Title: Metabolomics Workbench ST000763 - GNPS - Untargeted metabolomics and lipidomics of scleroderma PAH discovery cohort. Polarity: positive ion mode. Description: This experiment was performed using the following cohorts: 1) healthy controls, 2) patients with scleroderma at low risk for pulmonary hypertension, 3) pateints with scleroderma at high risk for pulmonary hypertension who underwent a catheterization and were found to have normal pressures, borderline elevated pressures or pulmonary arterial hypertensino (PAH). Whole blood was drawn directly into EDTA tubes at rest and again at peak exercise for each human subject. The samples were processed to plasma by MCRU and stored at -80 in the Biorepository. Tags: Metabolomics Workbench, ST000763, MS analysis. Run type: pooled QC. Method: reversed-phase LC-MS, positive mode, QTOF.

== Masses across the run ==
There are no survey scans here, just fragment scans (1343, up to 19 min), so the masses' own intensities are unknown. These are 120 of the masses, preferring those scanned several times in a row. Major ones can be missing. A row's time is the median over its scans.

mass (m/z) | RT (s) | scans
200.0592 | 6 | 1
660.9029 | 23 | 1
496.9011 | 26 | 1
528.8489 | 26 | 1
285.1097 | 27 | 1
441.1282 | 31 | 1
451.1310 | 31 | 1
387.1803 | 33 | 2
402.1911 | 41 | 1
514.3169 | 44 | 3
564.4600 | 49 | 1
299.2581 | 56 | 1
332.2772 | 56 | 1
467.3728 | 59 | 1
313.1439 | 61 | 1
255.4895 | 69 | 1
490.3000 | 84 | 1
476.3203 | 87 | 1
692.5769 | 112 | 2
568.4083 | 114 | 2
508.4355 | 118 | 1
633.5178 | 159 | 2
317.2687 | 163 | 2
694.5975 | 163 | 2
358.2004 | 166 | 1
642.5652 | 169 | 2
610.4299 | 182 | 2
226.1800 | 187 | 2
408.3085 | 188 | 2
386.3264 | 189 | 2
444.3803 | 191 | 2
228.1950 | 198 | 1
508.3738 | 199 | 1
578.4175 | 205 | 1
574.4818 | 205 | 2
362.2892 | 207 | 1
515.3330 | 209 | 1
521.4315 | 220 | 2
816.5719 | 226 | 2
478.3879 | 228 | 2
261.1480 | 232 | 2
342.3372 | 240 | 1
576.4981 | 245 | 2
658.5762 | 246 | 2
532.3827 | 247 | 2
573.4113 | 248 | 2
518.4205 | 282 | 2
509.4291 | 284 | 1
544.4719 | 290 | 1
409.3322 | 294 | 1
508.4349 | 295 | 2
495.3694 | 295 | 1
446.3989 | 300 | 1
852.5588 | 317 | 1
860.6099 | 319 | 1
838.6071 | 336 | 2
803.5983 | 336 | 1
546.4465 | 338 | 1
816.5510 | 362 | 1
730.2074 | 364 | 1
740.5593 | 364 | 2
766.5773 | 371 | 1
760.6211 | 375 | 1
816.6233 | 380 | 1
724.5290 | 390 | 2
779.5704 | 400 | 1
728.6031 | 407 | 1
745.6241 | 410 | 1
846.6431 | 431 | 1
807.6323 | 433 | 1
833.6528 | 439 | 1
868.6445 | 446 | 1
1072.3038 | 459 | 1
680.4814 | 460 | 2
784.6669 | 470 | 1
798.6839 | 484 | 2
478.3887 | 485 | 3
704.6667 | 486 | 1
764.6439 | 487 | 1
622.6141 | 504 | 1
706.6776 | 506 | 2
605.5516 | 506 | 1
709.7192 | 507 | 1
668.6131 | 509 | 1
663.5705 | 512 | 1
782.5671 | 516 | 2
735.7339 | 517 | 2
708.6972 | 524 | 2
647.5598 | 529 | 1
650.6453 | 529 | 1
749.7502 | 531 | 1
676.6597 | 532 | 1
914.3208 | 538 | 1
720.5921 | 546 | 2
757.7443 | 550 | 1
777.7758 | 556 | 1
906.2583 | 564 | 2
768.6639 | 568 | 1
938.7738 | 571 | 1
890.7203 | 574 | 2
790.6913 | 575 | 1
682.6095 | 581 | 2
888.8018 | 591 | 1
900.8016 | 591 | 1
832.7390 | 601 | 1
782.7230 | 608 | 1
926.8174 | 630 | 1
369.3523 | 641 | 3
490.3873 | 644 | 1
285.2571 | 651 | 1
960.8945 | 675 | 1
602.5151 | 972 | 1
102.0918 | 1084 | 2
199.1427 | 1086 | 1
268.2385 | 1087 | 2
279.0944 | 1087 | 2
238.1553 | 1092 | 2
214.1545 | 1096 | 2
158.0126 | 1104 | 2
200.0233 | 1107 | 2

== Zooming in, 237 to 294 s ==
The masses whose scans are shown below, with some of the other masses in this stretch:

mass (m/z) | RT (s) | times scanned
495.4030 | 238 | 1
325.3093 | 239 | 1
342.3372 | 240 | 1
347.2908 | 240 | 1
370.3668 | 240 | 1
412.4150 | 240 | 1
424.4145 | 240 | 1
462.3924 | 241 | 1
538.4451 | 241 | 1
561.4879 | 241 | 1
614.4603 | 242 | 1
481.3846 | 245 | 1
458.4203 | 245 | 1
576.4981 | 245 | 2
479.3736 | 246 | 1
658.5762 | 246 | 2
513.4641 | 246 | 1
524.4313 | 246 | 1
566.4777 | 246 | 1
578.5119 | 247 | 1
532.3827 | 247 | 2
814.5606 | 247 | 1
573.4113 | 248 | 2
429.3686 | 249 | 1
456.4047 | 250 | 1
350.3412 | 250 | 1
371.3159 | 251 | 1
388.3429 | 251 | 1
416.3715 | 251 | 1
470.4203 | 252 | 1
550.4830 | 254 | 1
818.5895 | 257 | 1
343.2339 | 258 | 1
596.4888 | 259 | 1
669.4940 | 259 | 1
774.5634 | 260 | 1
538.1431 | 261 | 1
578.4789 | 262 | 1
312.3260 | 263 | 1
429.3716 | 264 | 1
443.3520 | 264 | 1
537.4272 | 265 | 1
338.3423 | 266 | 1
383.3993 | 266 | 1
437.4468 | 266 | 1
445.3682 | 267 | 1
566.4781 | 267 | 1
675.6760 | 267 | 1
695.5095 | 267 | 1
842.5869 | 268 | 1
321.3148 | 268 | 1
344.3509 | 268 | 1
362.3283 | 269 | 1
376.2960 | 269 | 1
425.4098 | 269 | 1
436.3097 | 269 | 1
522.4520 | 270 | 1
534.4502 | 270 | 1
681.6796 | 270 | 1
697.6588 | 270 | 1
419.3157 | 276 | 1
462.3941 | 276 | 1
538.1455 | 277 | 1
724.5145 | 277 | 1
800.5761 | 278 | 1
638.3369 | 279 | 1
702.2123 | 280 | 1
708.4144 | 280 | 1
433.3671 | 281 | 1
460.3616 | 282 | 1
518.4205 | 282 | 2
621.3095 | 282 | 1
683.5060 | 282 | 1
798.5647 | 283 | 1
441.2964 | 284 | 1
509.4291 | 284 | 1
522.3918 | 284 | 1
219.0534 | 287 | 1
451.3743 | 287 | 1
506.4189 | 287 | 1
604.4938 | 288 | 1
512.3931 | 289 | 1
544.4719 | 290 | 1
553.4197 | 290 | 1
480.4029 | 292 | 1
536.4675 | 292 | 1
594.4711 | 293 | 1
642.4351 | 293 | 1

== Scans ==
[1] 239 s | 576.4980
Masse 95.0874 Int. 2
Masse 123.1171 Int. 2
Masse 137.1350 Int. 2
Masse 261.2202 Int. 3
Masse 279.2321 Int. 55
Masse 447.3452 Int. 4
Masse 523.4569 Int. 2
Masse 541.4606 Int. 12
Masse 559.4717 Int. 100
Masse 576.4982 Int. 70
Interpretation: C36H66NO4+; most likely C36H62O4 as [M+NH4]+. No structure assigned. (p = 0.98). Likely class: Fatty Acyls.
Assigned peaks: 279.2321 = C18H31O2+ | 541.4606 = C36H61O3+ (loss of H2O + NH3) | 559.4717 = C36H63O4+ (loss of NH3) | 576.4982 = C36H66NO4+ precursor

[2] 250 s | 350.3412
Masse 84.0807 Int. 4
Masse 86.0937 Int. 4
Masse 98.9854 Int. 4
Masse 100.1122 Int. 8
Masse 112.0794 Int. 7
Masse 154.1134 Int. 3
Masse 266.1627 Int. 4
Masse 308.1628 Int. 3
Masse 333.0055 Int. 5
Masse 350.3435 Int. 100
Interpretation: Tentative composition C23H44NO+. The call may need more than this one scan.

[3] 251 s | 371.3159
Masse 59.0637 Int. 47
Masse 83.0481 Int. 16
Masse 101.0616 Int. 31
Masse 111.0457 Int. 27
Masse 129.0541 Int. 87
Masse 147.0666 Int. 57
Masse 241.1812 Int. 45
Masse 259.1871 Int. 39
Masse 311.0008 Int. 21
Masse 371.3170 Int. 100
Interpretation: Composition C22H43O4+; not identified further. This scan alone may not settle the call.

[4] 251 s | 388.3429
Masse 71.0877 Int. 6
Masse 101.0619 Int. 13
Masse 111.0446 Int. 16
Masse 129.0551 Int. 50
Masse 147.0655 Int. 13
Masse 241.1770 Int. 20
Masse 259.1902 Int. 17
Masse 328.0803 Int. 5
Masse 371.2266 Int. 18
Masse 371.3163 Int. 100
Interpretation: [M+NH4]+ of C22H42O4, probably Di(2-ethylhexyl) adipate, CCCCC(CC)COC(=O)CCCCC(=O)OCC(CC)CCCC. (p = 0.84). Likely class: Fatty Acyls.
Assigned peaks: 111.0446 = C6H7O2+ | 129.0551 = C6H9O3+ | 147.0655 = C6H11O4+ | 259.1902 = C14H27O4+ from *OC(=O)CCCCC(=O)OCC(CC)CCCC | 371.3163 = C22H43O4+ (loss of NH3)
Structure candidates for C22H42O4 [M+NH4]+, most likely first: Di(2-ethylhexyl) adipate, CCCCC(CC)COC(=O)CCCCC(=O)OCC(CC)CCCC 84% | Dioctyl adipate, CCCCCCCCOC(=O)CCCCC(=O)OCCCCCCCC 7% | something else 9%

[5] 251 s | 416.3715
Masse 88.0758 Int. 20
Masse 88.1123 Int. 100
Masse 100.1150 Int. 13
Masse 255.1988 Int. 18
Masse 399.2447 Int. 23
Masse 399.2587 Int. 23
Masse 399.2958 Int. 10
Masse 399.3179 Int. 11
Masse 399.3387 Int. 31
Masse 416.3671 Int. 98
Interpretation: By mass alone: 88.1123 C5H14N+, 88.0758 C4H10NO+.

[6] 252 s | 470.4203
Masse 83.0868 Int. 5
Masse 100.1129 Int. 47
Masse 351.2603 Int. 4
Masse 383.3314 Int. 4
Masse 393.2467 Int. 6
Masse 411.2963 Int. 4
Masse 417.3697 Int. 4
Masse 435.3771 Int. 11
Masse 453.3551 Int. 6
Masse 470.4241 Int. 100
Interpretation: Composition C28H56NO4+; not identified further. This scan alone may not settle the call. (p = 0.94).
Assigned peaks: 83.0868 = C6H11+ | 100.1129 = C6H14N+ | 470.4241 = C28H56NO4+ precursor

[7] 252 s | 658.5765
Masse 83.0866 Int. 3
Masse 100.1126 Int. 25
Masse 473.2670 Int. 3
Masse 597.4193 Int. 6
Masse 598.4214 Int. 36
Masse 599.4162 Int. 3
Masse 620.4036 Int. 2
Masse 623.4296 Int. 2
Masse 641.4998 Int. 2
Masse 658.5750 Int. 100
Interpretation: Tentative composition C42H76NO4+. This scan alone may not settle the call.

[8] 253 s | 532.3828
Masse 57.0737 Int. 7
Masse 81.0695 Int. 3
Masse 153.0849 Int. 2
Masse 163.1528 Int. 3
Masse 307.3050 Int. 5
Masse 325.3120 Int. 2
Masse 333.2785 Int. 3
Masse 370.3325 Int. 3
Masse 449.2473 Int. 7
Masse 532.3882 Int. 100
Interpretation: Precursor loses C6H10O5 to 370.3325. By mass alone: 81.0695 C6H9+.

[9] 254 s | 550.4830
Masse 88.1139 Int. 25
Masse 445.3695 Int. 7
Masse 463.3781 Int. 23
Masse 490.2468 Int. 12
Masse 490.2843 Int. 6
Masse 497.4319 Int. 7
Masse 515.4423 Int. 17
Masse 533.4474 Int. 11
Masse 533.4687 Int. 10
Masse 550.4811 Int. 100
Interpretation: Not annotated.

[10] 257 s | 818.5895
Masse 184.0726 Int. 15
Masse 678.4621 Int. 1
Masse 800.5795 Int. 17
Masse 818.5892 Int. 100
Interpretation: C44H85NO10P+; most likely C44H84NO10P as [M+H]+. No structure assigned. (p = 0.80). Likely class: Glycerophospholipids.
Assigned peaks: 800.5795 = C44H83NO9P+ (loss of H2O) | 818.5892 = C44H85NO10P+ precursor

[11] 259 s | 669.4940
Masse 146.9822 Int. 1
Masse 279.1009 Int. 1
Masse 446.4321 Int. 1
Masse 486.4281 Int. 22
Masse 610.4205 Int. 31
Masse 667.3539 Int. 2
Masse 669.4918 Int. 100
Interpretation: A weak lead: SM 30:1;O2, C35H71N2O6P, [M+Na]+. (p = 0.53).
Assigned peaks: 486.4281 = C30H57NNaO2+ | 610.4205 = C32H62NNaO6P+ (loss of C3H9N) | 669.4918 = C35H71N2NaO6P+ precursor

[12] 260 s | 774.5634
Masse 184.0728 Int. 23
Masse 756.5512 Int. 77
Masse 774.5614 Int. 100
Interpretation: Tentative composition C42H81NO9P+. This scan alone may not settle the call.

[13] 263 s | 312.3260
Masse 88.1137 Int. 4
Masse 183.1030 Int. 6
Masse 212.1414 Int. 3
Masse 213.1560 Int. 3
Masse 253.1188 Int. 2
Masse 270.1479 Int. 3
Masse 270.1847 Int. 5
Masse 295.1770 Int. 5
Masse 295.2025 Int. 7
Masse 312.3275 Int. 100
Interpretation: No annotation.

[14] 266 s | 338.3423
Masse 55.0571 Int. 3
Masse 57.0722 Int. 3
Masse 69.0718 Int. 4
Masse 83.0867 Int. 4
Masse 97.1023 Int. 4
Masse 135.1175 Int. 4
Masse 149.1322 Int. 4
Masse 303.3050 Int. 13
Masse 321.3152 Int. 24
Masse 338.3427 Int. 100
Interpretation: Composition C22H44NO+; not identified further. (p = 1.00). Likely class: Fatty Acyls.
Assigned peaks: 83.0867 = C6H11+ | 97.1023 = C7H13+ | 135.1175 = C10H15+ | 149.1322 = C11H17+ | 303.3050 = C22H39+ (loss of H2O + NH3) | 321.3152 = C22H41O+ (loss of NH3) | 338.3427 = C22H44NO+ precursor

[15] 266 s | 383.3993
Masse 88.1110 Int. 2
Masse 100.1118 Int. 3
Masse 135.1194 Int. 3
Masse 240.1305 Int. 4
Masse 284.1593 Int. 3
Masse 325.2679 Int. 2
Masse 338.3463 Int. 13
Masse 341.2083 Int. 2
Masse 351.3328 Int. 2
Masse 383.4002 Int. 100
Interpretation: Tentative composition C24H51N2O+. This scan alone may not settle the call.

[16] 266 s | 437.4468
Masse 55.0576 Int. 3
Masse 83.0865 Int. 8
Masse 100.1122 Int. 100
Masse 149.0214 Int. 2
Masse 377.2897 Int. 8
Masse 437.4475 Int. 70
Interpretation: C28H57N2O+; most likely C28H56N2O as [M+H]+. No structure assigned. (p = 0.94).
Assigned peaks: 83.0865 = C6H11+ | 100.1122 = C6H14N+ | 437.4475 = C28H57N2O+ precursor

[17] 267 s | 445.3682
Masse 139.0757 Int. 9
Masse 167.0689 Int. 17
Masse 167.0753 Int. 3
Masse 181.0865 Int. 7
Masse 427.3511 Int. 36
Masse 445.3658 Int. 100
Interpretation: Tentative composition C29H49O3+. This scan alone may not settle the call.

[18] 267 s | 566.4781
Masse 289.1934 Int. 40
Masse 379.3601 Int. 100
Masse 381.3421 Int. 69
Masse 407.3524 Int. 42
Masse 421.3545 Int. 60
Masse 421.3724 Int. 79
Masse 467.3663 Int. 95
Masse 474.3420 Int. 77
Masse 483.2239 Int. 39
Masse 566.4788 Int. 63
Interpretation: Unknown.

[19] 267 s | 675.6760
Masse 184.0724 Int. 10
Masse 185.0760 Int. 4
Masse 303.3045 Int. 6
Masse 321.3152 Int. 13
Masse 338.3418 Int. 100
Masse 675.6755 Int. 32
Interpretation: Composition C44H87N2O2+; not identified further. (p = 0.98). Likely class: Fatty Acyls.
Assigned peaks: 303.3045 = C22H39+ | 321.3152 = C22H41O+ | 338.3418 = C22H44NO+ | 675.6755 = C44H87N2O2+ precursor

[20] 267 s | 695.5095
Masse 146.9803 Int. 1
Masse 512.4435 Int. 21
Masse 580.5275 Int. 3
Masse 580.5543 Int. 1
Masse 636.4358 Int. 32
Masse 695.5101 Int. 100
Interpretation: [M+Na]+ of SM 32:2;O2, C37H73N2O6P. (p = 0.93).
Assigned peaks: 512.4435 = C32H59NNaO2+ | 636.4358 = C34H64NNaO6P+ (loss of C3H9N) | 695.5101 = C37H73N2NaO6P+ precursor

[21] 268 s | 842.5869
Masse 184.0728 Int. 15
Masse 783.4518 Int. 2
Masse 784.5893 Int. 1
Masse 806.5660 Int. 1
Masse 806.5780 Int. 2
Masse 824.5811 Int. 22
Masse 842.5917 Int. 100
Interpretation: Tentative composition C46H85NO10P+. This scan alone may not settle the call. (p = 0.79).
Assigned peaks: 184.0728 = C5H15NO4P+ | 824.5811 = C46H83NO9P+ (loss of H2O) | 842.5917 = C46H85NO10P+ precursor

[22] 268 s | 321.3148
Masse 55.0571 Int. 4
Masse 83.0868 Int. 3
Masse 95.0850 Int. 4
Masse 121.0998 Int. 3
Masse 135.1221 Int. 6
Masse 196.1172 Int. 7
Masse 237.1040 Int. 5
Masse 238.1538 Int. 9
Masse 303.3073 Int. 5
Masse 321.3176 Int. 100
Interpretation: Tentative composition C22H41O+. This scan alone may not settle the call.

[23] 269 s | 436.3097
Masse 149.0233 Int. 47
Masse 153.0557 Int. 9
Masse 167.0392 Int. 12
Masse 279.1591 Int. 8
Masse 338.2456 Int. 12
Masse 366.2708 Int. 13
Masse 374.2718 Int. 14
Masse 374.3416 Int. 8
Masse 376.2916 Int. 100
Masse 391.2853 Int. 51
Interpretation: Precursor loses C2H4O2 to 376.2916. By mass alone: 153.0557 C8H9O3+.

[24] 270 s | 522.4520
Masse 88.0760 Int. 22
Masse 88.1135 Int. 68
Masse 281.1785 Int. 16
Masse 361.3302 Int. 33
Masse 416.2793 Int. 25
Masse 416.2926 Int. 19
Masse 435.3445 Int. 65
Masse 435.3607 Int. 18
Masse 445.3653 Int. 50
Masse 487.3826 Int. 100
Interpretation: By mass alone: 88.1135 C5H14N+, 88.0760 C4H10NO+.

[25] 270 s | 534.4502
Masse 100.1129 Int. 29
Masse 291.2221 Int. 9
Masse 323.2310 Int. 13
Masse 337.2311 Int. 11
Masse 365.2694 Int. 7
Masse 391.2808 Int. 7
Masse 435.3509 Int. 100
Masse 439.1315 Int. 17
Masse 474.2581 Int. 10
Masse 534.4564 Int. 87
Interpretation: By mass alone: 100.1129 C6H14N+. Ranked ion formulas (unconfirmed): C33H60NO4+ 0.29.

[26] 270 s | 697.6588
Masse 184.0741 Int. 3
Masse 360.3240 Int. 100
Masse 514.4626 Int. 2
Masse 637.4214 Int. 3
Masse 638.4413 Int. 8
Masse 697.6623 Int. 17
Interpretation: Tentative composition C44H86N2NaO2+. (p = 0.89).
Assigned peaks: 360.3240 = C22H43NNaO+ | 697.6623 = C44H86N2NaO2+ precursor

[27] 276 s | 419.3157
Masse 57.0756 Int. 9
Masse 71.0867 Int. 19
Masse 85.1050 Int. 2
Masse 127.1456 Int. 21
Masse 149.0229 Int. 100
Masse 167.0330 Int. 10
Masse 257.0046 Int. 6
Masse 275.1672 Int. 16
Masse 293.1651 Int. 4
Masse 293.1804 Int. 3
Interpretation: By mass alone: 71.0867 C5H11+. Ranked ion formulas (unconfirmed): C26H43O4+ 0.40. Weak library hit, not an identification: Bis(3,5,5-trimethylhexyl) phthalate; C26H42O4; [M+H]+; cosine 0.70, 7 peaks.

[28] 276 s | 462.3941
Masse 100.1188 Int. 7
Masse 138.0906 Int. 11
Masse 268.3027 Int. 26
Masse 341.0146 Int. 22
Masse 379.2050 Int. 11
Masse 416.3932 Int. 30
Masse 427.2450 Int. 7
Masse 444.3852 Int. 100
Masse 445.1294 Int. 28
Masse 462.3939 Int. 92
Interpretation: Tentative composition C29H52NO3+. The call may need more than this one scan. (p = 0.59).
Assigned peaks: 268.3027 = C18H38N+ | 444.3852 = C29H50NO2+ (loss of H2O) | 462.3939 = C29H52NO3+ precursor

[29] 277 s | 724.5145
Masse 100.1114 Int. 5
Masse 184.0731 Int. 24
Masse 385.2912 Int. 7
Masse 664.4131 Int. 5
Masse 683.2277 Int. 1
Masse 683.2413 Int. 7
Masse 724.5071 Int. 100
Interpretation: By mass alone: 100.1114 C6H14N+. Ranked ion formulas (unconfirmed): C37H75NO10P+ 0.09.

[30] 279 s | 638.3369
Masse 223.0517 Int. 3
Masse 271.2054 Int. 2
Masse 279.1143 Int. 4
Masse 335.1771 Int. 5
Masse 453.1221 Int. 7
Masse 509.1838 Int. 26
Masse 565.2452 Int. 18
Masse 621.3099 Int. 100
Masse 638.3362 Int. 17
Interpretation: Tentative composition C33H54NO7P2+. (p = 0.59).
Assigned peaks: 453.1221 = C21H27O7P2+ | 509.1838 = C25H35O7P2+ | 621.3099 = C33H51O7P2+ (loss of NH3) | 638.3362 = C33H54NO7P2+ precursor
Structure candidates for C33H50O7P2 [M+NH4]+, most likely first: CC(C)(C)c1ccc(OP2OCC3(CO2)COP(=O)(Oc2ccc(C(C)(C)C)cc2C(C)(C)C)OC3)c(C(C)(C)C)c1 39% | something else 61%

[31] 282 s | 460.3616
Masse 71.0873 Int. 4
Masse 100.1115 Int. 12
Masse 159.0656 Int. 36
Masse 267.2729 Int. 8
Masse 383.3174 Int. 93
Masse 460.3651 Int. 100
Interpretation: Tentative composition C25H50NO6+.
Assigned peaks: 159.0656 = C7H11O4+ | 383.3174 = C23H43O4+ (loss of C2H7NO2) | 460.3651 = C25H50NO6+ precursor

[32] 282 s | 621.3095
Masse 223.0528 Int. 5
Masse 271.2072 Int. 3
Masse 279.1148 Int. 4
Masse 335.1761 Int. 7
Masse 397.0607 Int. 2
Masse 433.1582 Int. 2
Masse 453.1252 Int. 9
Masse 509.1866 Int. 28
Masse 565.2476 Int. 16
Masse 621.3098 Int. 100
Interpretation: C33H51O7P2+; most likely C33H50O7P2 as [M+H]+. No structure assigned. (p = 0.93). Likely class: Benzene and substituted derivatives.
Assigned peaks: 223.0528 = C11H12O3P+ | 271.2072 = C19H27O+ | 397.0607 = C17H19O7P2+ | 433.1582 = C19H31O7P2+ | 453.1252 = C21H27O7P2+ | 509.1866 = C25H35O7P2+ | 565.2476 = C29H43O7P2+ (loss of C4H8) | 621.3098 = C33H51O7P2+ precursor

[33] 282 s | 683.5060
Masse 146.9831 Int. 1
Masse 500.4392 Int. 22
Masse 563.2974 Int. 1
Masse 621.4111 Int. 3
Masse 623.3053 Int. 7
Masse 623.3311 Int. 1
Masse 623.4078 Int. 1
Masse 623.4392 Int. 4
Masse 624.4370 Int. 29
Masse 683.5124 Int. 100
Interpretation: C36H73N2NaO6P+; most likely C36H73N2O6P as [M+Na]+. No structure assigned. (p = 0.93). Likely class: Sphingolipids.
Assigned peaks: 623.4392 = C34H65NaO6P+ (loss of C2H8N2) | 624.4370 = C33H64NNaO6P+ (loss of C3H9N) | 683.5124 = C36H73N2NaO6P+ precursor

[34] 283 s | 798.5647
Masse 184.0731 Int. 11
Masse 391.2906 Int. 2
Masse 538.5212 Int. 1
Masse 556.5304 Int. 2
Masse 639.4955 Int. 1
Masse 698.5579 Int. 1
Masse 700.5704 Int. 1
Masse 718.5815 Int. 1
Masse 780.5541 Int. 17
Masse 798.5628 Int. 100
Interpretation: C44H81NO9P+; most likely C44H80NO9P as [M+H]+. No structure assigned. (p = 0.87). Likely class: Glycerophospholipids.
Assigned peaks: 184.0731 = C5H15NO4P+ | 538.5212 = C34H68NO3+ | 556.5304 = C34H70NO4+ | 780.5541 = C44H79NO8P+ (loss of H2O) | 798.5628 = C44H81NO9P+ precursor

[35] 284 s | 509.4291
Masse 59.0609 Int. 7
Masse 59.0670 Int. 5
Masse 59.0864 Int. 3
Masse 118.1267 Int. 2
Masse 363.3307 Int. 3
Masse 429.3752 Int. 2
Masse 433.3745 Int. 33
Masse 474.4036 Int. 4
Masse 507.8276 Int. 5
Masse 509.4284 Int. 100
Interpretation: By mass alone: 59.0864 C4H11+, 59.0609 C2H7N2+.

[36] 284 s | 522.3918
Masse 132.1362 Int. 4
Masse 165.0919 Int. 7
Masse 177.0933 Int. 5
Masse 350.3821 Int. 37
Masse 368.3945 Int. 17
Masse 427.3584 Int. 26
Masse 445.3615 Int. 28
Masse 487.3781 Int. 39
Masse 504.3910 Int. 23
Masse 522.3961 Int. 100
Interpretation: Composition C27H57NO6P+; not identified further. This scan alone may not settle the call.

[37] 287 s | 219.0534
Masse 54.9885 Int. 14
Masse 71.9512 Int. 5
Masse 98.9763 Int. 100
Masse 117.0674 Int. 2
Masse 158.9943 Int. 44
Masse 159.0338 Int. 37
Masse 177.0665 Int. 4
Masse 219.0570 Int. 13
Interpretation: Likely metal adduct ion. (p = 0.60)

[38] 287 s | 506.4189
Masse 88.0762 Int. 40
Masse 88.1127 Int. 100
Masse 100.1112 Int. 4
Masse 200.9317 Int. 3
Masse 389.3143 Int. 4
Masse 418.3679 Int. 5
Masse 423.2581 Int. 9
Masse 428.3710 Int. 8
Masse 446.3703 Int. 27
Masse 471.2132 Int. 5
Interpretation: By mass alone: 88.1127 C5H14N+, 88.0762 C4H10NO+. Ranked ion formulas (unconfirmed): C31H56NO4+ 0.39.

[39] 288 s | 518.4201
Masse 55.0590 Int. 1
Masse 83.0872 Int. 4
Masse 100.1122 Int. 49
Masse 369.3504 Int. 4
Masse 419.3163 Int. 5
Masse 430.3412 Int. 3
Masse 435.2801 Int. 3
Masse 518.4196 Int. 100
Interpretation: Ranked ion formulas (unconfirmed): C32H56NO4+ 0.77. Under C32H56NO4+: peaks explained: 419.3163 C26H43O4+, 369.3504 C27H45+, 100.1122 C6H14N+.

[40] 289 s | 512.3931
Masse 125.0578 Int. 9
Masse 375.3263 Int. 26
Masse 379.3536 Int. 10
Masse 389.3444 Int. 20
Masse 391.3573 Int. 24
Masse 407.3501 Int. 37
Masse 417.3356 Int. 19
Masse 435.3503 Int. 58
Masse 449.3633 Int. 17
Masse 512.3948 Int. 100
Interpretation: C29H54NO6+; most likely C29H50O6 as [M+NH4]+. No structure assigned. (p = 0.91).
Assigned peaks: 375.3263 = C25H43O2+ | 389.3444 = C26H45O2+ | 391.3573 = C26H47O2+ | 417.3356 = C27H45O3+ | 435.3503 = C27H47O4+ (loss of C2H7NO2) | 449.3633 = C28H49O4+ (loss of CH5NO2) | 512.3948 = C29H54NO6+ precursor

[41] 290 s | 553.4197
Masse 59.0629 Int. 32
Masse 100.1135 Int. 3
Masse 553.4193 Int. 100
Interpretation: Tentative composition C31H57N2O6+. Another ion of the same compound would help confirm this.

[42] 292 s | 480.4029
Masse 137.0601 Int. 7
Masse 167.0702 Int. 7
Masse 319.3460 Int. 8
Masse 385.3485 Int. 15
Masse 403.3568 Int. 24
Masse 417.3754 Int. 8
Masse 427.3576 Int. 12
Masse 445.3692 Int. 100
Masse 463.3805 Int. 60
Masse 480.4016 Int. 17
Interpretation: C29H54NO4+; most likely C29H50O4 as [M+NH4]+. No structure assigned. (p = 0.94).
Assigned peaks: 137.0601 = C8H9O2+ | 167.0702 = C9H11O3+ | 385.3485 = C27H45O+ | 403.3568 = C27H47O2+ (loss of C2H7NO2) | 417.3754 = C28H49O2+ (loss of CH5NO2) | 427.3576 = C29H47O2+ (loss of 2 H2O + NH3) | 445.3692 = C29H49O3+ (loss of H2O + NH3) | 463.3805 = C29H51O4+ (loss of NH3) | 480.4016 = C29H54NO4+ precursor
Structure candidates for C29H50O4 [M+NH4]+, most likely first: CC1=C(CCC(C)(O)CCCC(C)CCCC(C)CCCC(C)C)C(=O)C2(C)OC2(C)C1=O 16% | Alpha-Tocospiro A, CC(=O)C1(O)C(C)=C(C)C(=O)C12CCC(C)(CCCC(C)CCCC(C)CCCC(C)C)O2 15% | CC1=C(C)C(=O)C2(CCC(C)(O)CCCC(C)CCCC(C)CCCC(C)C)OC2(C)C1=O 10% | CC1=C2CCC(C)(CCCC(C)CCCC(C)CCCC(C)C)OC23OC3(C)C(C)(O)C1=O 7% | CC(=O)C12OC(C)(CCCC(C)CCCC(C)CCCC(C)C)CCC1(O)C(=O)C(C)=C2C 5% | something else 47%

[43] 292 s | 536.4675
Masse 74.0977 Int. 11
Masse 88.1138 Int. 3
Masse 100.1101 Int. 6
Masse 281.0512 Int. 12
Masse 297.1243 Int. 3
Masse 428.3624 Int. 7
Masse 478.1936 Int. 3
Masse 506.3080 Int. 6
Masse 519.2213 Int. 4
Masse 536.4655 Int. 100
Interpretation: By mass alone: 74.0977 C4H12N+.

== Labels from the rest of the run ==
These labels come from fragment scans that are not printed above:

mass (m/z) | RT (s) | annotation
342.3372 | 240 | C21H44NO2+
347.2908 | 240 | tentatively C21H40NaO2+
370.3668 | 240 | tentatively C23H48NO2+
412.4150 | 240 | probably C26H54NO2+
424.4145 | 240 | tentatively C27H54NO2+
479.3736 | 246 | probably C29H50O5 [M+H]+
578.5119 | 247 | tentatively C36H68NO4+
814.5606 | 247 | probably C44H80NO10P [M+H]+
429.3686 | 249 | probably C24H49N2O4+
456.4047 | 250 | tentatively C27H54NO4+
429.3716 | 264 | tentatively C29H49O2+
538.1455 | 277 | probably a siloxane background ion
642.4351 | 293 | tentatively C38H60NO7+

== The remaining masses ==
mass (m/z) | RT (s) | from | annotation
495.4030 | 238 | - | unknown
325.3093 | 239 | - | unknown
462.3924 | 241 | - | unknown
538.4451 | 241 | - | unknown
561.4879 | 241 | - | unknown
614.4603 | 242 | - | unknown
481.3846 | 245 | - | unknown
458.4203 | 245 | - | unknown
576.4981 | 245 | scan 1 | probably C36H62O4 [M+NH4]+
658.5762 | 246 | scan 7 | tentatively C42H76NO4+
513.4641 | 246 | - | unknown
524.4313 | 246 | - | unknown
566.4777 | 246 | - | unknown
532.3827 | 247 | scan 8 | unknown
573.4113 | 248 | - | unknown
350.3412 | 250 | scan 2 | tentatively C23H44NO+
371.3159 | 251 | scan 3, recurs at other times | probably C22H43O4+ (perhaps background, or a peak's tail)
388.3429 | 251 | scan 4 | likely Di(2-ethylhexyl) adipate, C22H42O4 [M+NH4]+, usually a lab contaminant
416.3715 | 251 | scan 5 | unknown
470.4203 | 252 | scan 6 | probably C28H56NO4+
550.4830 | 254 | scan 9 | unknown
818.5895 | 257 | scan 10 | probably C44H84NO10P [M+H]+
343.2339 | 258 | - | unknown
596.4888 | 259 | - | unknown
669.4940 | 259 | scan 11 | tentatively SM 30:1;O2, C35H71N2O6P [M+Na]+
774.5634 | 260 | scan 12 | tentatively C42H81NO9P+
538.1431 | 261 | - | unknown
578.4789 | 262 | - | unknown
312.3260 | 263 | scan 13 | unknown
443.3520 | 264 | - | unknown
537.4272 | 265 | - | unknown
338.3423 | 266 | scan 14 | C22H44NO+
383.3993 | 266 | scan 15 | tentatively C24H51N2O+
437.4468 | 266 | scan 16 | probably C28H56N2O [M+H]+
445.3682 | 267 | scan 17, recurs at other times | tentatively C29H49O3+ (perhaps background, or a peak's tail)
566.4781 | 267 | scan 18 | unknown
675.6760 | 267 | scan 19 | C44H87N2O2+
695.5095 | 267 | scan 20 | SM 32:2;O2, C37H73N2O6P [M+Na]+
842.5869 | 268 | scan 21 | tentatively C46H85NO10P+
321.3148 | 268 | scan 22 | tentatively C22H41O+
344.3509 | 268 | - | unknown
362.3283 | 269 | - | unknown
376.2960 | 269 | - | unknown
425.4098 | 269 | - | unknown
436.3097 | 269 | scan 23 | unknown
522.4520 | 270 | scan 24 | unknown
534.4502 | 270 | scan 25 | unknown
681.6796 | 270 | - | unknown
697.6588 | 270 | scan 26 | tentatively C44H86N2NaO2+
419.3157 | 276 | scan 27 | unknown
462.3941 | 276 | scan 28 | tentatively C29H52NO3+
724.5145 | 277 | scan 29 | unknown
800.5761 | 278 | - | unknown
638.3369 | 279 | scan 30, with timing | probably [M+NH4]+ of the molecule that gives 621.3095 (C33H50O7P2)
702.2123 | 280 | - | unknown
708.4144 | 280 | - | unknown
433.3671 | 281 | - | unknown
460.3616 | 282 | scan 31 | tentatively C25H50NO6+
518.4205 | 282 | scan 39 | unknown
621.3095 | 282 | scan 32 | probably C33H50O7P2 [M+H]+
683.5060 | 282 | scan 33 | probably C36H73N2O6P [M+Na]+
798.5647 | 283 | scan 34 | probably C44H80NO9P [M+H]+
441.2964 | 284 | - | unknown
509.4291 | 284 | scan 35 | unknown
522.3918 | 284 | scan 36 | probably C27H57NO6P+
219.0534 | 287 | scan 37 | probably a metal adduct ion
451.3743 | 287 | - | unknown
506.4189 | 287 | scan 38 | unknown
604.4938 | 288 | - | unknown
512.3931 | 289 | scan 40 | probably C29H50O6 [M+NH4]+
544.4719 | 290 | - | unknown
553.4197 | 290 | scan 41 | tentatively C31H57N2O6+
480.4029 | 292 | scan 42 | probably C29H50O4 [M+NH4]+
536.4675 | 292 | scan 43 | unknown
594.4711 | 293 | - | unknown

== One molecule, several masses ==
- At 282 s, 2 masses probably come from one molecule, C33H50O7P2: 621.3095 [M+H]+ and 638.3369 [M+NH4]+.